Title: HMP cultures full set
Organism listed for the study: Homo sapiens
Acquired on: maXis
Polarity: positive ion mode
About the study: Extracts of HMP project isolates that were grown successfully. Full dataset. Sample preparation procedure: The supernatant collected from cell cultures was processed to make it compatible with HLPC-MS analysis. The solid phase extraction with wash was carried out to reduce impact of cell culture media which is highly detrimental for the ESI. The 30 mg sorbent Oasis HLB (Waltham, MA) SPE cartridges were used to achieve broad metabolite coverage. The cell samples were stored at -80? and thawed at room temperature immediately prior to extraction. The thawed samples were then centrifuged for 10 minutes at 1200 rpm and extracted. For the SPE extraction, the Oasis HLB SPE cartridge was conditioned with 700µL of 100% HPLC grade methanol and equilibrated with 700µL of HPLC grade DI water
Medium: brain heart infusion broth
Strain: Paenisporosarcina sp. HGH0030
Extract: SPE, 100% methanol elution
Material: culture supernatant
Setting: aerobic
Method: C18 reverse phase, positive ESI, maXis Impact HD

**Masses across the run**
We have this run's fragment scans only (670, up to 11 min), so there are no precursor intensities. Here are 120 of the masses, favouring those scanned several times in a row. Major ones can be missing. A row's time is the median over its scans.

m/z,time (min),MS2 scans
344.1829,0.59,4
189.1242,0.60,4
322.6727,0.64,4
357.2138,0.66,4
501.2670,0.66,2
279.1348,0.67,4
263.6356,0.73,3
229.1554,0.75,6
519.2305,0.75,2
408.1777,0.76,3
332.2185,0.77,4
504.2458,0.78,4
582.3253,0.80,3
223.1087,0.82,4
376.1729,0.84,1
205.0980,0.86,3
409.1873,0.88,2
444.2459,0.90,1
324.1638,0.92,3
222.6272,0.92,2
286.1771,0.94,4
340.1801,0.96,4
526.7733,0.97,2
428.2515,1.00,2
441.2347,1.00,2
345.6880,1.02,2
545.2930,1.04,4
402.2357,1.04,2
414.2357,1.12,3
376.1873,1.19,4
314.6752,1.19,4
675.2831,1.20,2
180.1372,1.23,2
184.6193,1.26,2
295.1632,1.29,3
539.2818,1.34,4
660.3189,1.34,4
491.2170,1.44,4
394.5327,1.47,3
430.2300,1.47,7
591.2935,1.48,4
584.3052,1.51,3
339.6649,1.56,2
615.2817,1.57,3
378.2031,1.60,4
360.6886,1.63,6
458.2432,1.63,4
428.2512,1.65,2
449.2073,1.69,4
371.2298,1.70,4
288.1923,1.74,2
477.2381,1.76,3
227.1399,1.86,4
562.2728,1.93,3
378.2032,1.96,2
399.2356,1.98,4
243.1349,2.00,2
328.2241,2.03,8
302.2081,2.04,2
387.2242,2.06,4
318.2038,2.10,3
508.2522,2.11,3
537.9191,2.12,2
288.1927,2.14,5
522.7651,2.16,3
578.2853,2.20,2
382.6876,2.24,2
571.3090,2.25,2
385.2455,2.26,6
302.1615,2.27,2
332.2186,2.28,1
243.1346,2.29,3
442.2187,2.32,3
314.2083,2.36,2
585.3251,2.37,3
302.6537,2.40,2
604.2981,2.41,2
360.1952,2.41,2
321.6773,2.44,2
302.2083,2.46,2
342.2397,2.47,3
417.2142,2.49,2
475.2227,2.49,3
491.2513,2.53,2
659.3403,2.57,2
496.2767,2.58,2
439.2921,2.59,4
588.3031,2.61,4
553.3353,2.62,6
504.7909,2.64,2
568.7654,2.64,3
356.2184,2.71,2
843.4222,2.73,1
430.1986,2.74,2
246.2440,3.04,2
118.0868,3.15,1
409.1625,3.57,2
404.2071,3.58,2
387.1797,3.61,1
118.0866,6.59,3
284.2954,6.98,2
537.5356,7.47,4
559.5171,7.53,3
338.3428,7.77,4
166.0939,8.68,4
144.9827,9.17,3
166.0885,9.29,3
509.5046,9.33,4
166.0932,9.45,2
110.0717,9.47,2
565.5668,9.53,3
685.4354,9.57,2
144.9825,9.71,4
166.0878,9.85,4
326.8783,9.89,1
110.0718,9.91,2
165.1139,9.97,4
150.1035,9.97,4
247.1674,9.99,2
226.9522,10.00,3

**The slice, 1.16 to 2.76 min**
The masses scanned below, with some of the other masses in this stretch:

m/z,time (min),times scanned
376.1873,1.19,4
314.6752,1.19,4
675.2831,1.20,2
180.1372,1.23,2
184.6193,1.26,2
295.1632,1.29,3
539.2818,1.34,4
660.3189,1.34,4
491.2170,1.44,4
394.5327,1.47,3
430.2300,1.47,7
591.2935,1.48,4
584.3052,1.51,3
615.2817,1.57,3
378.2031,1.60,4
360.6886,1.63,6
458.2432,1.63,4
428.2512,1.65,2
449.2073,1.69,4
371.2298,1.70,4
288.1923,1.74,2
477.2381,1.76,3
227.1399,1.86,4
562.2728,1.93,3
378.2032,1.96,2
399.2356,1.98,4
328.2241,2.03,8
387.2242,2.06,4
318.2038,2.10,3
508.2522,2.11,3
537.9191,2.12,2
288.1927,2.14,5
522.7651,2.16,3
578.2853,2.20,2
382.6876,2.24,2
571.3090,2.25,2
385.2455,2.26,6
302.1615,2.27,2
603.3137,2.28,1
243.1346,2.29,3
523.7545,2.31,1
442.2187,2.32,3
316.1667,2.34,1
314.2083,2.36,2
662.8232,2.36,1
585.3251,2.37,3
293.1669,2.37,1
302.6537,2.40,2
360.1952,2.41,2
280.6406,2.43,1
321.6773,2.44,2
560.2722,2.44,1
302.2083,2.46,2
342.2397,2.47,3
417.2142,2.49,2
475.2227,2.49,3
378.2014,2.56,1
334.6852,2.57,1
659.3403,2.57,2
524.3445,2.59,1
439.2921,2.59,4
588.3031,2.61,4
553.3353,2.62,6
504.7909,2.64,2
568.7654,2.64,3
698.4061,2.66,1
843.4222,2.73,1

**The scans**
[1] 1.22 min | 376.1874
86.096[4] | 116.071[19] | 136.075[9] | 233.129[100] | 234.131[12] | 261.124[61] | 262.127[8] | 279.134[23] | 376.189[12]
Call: [M+H]+ of C19H25N3O5; probably Pro-Tyr-Pro, O=C(NC(Cc1ccc(O)cc1)C(=O)N1CCCC1C(=O)O)C1CCCN1 or a near isomer.
Peak formulas, by exact mass:
  m/z 376.189 precursor
  m/z 279.134 C14H19N2O4+ loss of C5H7NO
  m/z 261.124 C14H17N2O3+
  m/z 233.129 C13H17N2O2+
  m/z 136.075 C8H10NO+
  m/z 116.071 C5H10NO2+
  m/z 86.096 C5H12N+

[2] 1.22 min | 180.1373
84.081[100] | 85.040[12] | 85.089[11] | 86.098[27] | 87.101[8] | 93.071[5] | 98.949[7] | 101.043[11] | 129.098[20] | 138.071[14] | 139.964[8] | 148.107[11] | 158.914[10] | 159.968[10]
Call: Best ion formula, uncertain: C11H18NO+. This scan alone may not settle the call.
Peak formulas, by exact mass:
  m/z 93.071 C7H9+ loss of C4H9NO
  m/z 84.081 C5H10N+ loss of C6H8O

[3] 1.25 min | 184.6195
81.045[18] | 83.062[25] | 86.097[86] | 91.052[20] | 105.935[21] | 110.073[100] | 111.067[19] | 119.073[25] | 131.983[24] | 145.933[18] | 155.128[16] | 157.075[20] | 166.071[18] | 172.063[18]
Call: Unknown.

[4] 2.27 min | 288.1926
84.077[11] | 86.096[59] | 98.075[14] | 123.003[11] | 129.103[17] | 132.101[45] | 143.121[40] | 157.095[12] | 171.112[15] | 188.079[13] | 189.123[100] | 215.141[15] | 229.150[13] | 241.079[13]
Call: Likely formula C13H25N3O4 ([M+H]+, ion C13H26N3O4+). This scan alone may not settle the call.
Peak formulas, by exact mass:
  m/z 215.141 C13H17N3+•
  m/z 189.123 C8H17N2O3+ loss of C5H9NO
  m/z 171.112 C8H15N2O2+
  m/z 132.101 C6H14NO2+
  m/z 86.096 C5H12N+

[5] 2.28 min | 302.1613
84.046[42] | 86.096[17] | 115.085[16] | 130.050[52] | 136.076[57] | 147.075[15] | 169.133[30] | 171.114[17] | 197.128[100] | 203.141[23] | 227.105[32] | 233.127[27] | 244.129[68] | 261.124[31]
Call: Fragments with one fitting formula: 136.076 C8H10NO+, 115.085 C5H11N2O+, 86.096 C5H12N+.

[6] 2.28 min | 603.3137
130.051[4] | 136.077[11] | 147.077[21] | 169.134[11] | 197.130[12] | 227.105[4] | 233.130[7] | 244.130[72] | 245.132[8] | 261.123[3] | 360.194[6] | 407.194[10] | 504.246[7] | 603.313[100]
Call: [M+H]+ of C29H42N6O8; probably CC(C)C(N)C(=O)N1CCCC1C(=O)NC(Cc1ccc(O)cc1)C(=O)N1CCCC1C(=O)NC(CCC(N)=O)C(=O)O or a near isomer.
Peak formulas, by exact mass:
  m/z 603.313 precursor
  m/z 360.194 C24H26NO2+
  m/z 261.123 C14H17N2O3+
  m/z 169.134 C9H17N2O+
  m/z 147.077 C5H11N2O3+

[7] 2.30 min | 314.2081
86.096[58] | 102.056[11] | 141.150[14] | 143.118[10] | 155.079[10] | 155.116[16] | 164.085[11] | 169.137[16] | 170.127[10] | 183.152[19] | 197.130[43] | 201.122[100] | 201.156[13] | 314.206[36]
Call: The ion is C15H28N3O4+. Likely class: Carboxylic acids and derivatives. This scan alone may not settle the call.
Peak formulas, by exact mass:
  m/z 314.206 precursor
  m/z 201.122 C9H17N2O3+
  m/z 143.118 C7H15N2O+
  m/z 102.056 C4H8NO2+
  m/z 86.096 C5H12N+

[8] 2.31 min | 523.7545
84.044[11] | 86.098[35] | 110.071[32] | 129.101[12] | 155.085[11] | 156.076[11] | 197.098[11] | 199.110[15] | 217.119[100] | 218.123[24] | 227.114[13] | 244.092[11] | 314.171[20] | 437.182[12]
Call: Fragments with one fitting formula: 155.085 C12H11+, 84.044 C4H6NO+.

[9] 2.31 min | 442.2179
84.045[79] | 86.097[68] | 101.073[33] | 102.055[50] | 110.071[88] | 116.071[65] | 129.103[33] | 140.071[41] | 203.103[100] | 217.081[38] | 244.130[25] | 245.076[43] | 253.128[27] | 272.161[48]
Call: Fragments with one fitting formula: 140.071 C7H10NO2+, 129.103 C6H13N2O+, 116.071 C5H10NO2+, 102.055 C4H8NO2+, 86.097 C5H12N+, 84.045 C4H6NO+.

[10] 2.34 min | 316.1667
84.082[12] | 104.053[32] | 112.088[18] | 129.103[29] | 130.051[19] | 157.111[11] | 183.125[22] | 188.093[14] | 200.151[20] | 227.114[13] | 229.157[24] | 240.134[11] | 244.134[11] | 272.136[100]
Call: Fragments with one fitting formula: 129.103 C6H13N2O+, 84.082 C5H10N+.

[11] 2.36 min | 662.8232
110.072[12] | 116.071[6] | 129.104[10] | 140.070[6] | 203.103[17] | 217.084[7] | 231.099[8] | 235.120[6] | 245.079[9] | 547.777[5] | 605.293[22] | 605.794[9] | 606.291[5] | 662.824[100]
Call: Fragments with one fitting formula: 116.071 C5H10NO2+.

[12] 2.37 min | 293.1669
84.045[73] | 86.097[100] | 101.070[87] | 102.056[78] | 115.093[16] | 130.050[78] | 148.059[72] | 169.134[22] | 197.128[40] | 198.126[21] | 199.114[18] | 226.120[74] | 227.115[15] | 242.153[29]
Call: Fragments with one fitting formula: 169.134 C9H17N2O+, 102.056 C4H8NO2+, 101.070 C4H9N2O+, 86.097 C5H12N+, 84.045 C4H6NO+.

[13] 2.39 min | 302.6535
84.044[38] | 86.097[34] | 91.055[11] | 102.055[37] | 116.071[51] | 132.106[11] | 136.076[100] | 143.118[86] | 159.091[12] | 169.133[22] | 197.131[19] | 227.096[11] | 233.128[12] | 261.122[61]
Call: Fragments with one fitting formula: 102.055 C4H8NO2+, 91.055 C7H7+, 86.097 C5H12N+, 84.044 C4H6NO+.

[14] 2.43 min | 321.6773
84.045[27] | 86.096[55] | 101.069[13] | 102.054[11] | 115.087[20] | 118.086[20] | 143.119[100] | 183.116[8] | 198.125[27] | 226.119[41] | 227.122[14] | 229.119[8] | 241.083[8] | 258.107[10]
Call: Fragments with one fitting formula: 118.086 C5H12NO2+, 115.087 C5H11N2O+, 102.054 C4H8NO2+, 86.096 C5H12N+, 84.045 C4H6NO+.

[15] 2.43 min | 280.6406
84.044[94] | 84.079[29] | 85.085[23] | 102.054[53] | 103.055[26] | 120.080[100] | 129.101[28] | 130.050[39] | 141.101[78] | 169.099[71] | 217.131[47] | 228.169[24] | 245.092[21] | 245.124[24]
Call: Unknown.

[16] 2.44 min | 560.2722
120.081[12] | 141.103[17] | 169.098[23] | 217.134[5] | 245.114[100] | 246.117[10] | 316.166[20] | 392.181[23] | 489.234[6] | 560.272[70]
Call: [M+H]+ of C27H37N5O8; probably CC(N)C(=O)N1CCCC1C(=O)NC(Cc1ccccc1)C(=O)N1CCCC1C(=O)NC(CCC(=O)O)C(=O)O or a near isomer.
Peak formulas, by exact mass:
  m/z 560.272 precursor
  m/z 489.234 C24H33N4O7+ loss of C3H5NO
  m/z 245.114 C13H15N3O2+•
  m/z 217.134 C13H17N2O+
  m/z 141.103 C7H13N2O+
  m/z 120.081 C8H10N+

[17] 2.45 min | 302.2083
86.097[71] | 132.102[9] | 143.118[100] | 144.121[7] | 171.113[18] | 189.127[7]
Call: Likely formula C14H27N3O4 ([M+H]+, ion C14H28N3O4+).
Chance of each structure for C14H27N3O4 [M+H]+:
  Gly-Ile-Ile, CCC(C)C(NC(=O)C(NC(=O)CN)C(C)CC)C(=O)O (17%)
  Gly-Leu-Ile, CCC(C)C(NC(=O)C(CC(C)C)NC(=O)CN)C(=O)O (5%)
  Gly-Ile-Leu, CCC(C)C(NC(=O)CN)C(=O)NC(CC(C)C)C(=O)O (4%)
  none of these (74%)
Peak formulas, by exact mass:
  m/z 189.127 C13H17O+
  m/z 171.113 C8H15N2O2+
  m/z 143.118 C7H15N2O+
  m/z 132.102 C6H14NO2+
  m/z 86.097 C5H12N+

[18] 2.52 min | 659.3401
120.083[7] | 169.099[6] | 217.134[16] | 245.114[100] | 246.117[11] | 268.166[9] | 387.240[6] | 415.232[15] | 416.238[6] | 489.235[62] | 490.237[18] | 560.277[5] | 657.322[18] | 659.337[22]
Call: [M+H]+ of C32H46N6O9; probably CC(NC(=O)C(N)C(C)C)C(=O)N1CCCC1C(=O)NC(Cc1ccccc1)C(=O)N1CCCC1C(=O)NC(CCC(=O)O)C(=O)O or a near isomer.
Peak formulas, by exact mass:
  m/z 659.337 precursor
  m/z 268.166 C13H22N3O3+
  m/z 217.134 C13H17N2O+

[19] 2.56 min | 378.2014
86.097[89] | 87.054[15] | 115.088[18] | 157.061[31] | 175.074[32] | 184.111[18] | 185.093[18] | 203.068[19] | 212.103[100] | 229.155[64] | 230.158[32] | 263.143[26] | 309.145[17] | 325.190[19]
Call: Best ion formula, uncertain: C19H28N3O5+. This ion alone may not settle the call.
Peak formulas, by exact mass:
  m/z 309.145 C15H21N2O5+ loss of C4H7N
  m/z 263.143 C17H17N3+•
  m/z 229.155 C11H21N2O3+
  m/z 185.093 C11H11N3+•
  m/z 184.111 C13H14N+
  m/z 175.074 C11H11O2+
  m/z 157.061 C6H9N2O3+
  m/z 87.054 C3H7N2O+
  m/z 86.097 C5H12N+

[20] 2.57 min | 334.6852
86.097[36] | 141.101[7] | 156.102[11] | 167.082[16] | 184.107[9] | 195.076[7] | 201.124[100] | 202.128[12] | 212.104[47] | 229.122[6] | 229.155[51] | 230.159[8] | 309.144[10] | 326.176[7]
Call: Fragments with one fitting formula: 86.097 C5H12N+.

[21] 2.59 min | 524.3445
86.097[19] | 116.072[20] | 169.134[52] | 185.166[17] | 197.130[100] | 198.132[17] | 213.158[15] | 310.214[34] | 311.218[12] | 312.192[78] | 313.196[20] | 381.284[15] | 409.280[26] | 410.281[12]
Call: Likely formula C26H45N5O6 ([M+H]+, ion C26H46N5O6+). Likely class: Polypeptides.
Chance of each structure for C26H45N5O6 [M+H]+:
  CC(C)CC(NC(=O)C(N)C(C)C)C(=O)N1CCCC1C(=O)NC(C(=O)N1CCCC1C(=O)O)C(C)C (45%)
  CCC(C)C(NC(=O)C(N)C(C)C)C(=O)N1CCCC1C(=O)NC(C(=O)N1CCCC1C(=O)O)C(C)C (in silico) (5%)
  none of these (50%)
Peak formulas, by exact mass:
  m/z 409.280 C21H37N4O4+
  m/z 381.284 C20H37N4O3+
  m/z 312.192 C15H26N3O4+
  m/z 310.214 C18H30O4+•
  m/z 213.158 C11H21N2O2+
  m/z 185.166 C10H21N2O+
  m/z 86.097 C5H12N+

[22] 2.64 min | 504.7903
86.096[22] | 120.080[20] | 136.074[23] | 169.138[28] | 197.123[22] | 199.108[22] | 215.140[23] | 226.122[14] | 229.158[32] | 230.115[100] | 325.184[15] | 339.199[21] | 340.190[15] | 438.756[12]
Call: Fragments with one fitting formula: 120.080 C8H10N+, 86.096 C5H12N+.

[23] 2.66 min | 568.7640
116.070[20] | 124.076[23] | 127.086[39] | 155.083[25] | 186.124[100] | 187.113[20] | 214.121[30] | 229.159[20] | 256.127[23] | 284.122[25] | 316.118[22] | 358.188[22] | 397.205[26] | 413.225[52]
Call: Fragments with one fitting formula: 124.076 C7H10NO+, 116.070 C5H10NO2+.

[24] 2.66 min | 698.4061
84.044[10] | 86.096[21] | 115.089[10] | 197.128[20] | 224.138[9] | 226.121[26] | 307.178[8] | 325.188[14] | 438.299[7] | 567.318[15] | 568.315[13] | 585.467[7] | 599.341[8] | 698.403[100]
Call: Fragments with one fitting formula: 86.096 C5H12N+, 84.044 C4H6NO+.

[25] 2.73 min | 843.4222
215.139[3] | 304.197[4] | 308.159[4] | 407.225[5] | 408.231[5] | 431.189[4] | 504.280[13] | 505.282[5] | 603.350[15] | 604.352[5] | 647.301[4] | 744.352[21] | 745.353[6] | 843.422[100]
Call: Best ion formula, uncertain: C38H60N8NaO12+.

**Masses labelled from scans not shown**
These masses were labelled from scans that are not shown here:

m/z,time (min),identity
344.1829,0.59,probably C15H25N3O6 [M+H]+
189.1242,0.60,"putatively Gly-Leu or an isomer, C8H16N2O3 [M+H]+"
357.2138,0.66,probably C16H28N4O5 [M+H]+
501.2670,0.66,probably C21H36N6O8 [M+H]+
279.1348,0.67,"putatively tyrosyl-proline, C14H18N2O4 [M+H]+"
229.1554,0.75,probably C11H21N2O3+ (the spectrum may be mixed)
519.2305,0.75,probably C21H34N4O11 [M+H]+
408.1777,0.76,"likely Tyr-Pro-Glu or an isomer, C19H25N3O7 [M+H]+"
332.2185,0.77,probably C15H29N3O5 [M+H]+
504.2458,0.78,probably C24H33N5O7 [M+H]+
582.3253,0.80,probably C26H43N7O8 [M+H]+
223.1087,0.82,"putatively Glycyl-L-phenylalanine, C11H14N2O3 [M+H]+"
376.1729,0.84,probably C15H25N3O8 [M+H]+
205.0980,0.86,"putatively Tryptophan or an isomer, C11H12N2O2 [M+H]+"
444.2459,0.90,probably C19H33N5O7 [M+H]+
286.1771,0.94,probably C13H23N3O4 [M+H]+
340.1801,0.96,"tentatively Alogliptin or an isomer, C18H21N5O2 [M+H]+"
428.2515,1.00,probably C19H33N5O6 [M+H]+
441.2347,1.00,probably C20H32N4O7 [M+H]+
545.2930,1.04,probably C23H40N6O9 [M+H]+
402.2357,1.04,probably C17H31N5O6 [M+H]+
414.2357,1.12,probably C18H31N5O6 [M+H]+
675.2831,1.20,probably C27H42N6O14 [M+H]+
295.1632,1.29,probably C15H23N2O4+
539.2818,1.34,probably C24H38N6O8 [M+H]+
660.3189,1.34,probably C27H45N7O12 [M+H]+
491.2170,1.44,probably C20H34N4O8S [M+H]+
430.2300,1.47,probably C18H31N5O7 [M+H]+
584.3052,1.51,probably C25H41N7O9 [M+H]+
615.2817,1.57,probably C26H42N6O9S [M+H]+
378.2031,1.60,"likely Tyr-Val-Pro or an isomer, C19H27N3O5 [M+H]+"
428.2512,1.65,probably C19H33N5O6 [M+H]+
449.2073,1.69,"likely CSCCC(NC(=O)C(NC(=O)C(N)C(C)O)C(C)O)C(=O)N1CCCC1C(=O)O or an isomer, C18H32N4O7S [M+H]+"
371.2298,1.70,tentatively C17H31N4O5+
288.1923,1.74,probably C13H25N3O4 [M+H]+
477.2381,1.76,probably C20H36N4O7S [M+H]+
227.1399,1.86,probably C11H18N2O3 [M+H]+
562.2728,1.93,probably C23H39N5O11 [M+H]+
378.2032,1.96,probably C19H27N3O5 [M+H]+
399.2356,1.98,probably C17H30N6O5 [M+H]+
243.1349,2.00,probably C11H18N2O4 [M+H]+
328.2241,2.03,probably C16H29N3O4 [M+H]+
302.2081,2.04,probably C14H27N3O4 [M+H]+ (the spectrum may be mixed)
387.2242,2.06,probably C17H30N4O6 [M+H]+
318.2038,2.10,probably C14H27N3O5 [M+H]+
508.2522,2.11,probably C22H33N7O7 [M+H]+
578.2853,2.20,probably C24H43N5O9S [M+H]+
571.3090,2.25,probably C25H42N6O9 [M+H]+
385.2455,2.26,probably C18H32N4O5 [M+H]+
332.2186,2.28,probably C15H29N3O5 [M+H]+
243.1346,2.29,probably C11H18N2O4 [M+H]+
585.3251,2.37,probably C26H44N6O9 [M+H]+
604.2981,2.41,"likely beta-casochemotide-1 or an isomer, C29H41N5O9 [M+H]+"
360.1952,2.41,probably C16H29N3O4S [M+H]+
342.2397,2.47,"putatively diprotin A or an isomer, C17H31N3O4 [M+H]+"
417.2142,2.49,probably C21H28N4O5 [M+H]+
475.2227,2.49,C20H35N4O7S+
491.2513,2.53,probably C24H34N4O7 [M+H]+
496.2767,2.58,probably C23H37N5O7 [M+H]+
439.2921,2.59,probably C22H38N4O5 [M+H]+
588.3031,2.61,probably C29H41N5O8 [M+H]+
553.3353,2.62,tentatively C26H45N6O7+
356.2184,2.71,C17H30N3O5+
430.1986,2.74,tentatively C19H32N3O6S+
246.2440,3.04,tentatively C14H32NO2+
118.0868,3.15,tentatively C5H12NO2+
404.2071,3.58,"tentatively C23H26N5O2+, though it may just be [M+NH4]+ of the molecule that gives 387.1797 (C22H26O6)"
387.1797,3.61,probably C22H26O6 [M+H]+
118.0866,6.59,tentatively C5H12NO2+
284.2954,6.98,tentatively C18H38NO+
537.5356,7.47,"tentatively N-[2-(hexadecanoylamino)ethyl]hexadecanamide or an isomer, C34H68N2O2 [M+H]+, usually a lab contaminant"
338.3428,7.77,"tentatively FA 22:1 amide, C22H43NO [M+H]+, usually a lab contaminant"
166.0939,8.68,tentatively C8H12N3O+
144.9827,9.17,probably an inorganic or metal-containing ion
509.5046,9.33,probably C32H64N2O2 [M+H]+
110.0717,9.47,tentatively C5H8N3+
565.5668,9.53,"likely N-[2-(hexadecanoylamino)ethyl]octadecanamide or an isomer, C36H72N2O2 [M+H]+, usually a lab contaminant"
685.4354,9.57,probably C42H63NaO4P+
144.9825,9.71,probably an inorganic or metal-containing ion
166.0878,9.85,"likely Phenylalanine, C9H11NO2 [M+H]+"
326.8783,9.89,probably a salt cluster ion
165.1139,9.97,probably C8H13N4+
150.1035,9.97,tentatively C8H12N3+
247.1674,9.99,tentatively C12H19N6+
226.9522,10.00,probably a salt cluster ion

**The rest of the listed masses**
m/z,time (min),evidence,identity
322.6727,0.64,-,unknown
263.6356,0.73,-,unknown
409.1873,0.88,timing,probably [2M+H]+ of the molecule that gives 205.0980 (putatively Tryptophan or an isomer)
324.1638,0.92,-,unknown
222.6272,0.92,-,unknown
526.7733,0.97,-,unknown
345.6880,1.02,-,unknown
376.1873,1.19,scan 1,"likely Pro-Tyr-Pro or an isomer, C19H25N3O5 [M+H]+"
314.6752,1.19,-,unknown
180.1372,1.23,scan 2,tentatively C11H18NO+
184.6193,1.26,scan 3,unknown
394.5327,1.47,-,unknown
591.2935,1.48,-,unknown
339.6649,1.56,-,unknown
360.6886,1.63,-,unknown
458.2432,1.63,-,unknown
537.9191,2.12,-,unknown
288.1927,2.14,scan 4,probably C13H25N3O4 [M+H]+
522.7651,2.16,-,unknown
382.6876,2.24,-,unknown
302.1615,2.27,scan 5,unknown
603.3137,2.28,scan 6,"likely CC(C)C(N)C(=O)N1CCCC1C(=O)NC(Cc1ccc(O)cc1)C(=O)N1CCCC1C(=O)NC(CCC(N)=O)C(=O)O or an isomer, C29H42N6O8 [M+H]+"
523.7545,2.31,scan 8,unknown
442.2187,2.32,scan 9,unknown
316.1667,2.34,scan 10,unknown
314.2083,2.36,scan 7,probably C15H28N3O4+
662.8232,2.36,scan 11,unknown
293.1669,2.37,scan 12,unknown
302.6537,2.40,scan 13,unknown
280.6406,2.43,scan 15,unknown
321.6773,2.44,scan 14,unknown
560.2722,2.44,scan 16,"likely CC(N)C(=O)N1CCCC1C(=O)NC(Cc1ccccc1)C(=O)N1CCCC1C(=O)NC(CCC(=O)O)C(=O)O or an isomer, C27H37N5O8 [M+H]+"
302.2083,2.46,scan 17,probably C14H27N3O4 [M+H]+
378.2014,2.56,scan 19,tentatively C19H28N3O5+
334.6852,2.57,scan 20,unknown
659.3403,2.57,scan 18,"likely CC(NC(=O)C(N)C(C)C)C(=O)N1CCCC1C(=O)NC(Cc1ccccc1)C(=O)N1CCCC1C(=O)NC(CCC(=O)O)C(=O)O or an isomer, C32H46N6O9 [M+H]+"
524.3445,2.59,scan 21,probably C26H45N5O6 [M+H]+
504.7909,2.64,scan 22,unknown
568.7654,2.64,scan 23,unknown
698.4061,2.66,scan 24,unknown
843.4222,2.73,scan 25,tentatively C38H60N8NaO12+
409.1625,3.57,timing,probably [M+Na]+ of the molecule that gives 387.1797 (C22H26O6)
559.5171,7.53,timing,"probably [M+Na]+ of the molecule that gives 537.5356 (tentatively N-[2-(hexadecanoylamino)ethyl]hexadecanamide or an isomer), usually a lab contaminant"
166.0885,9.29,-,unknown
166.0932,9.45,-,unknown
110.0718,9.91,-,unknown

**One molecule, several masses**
- At 0.86 min, 2 masses probably come from one molecule, putatively Tryptophan or an isomer (C11H12N2O2): 205.0980 [M+H]+ and 409.1873 [2M+H]+.
- At 3.61 min, 2 masses probably come from one molecule, C22H26O6: 387.1797 [M+H]+ and 409.1625 [M+Na]+.
- At 7.47 min, 2 masses probably come from one molecule, tentatively N-[2-(hexadecanoylamino)ethyl]hexadecanamide or an isomer (C34H68N2O2), usually a lab contaminant: 537.5356 [M+H]+ and 559.5171 [M+Na]+.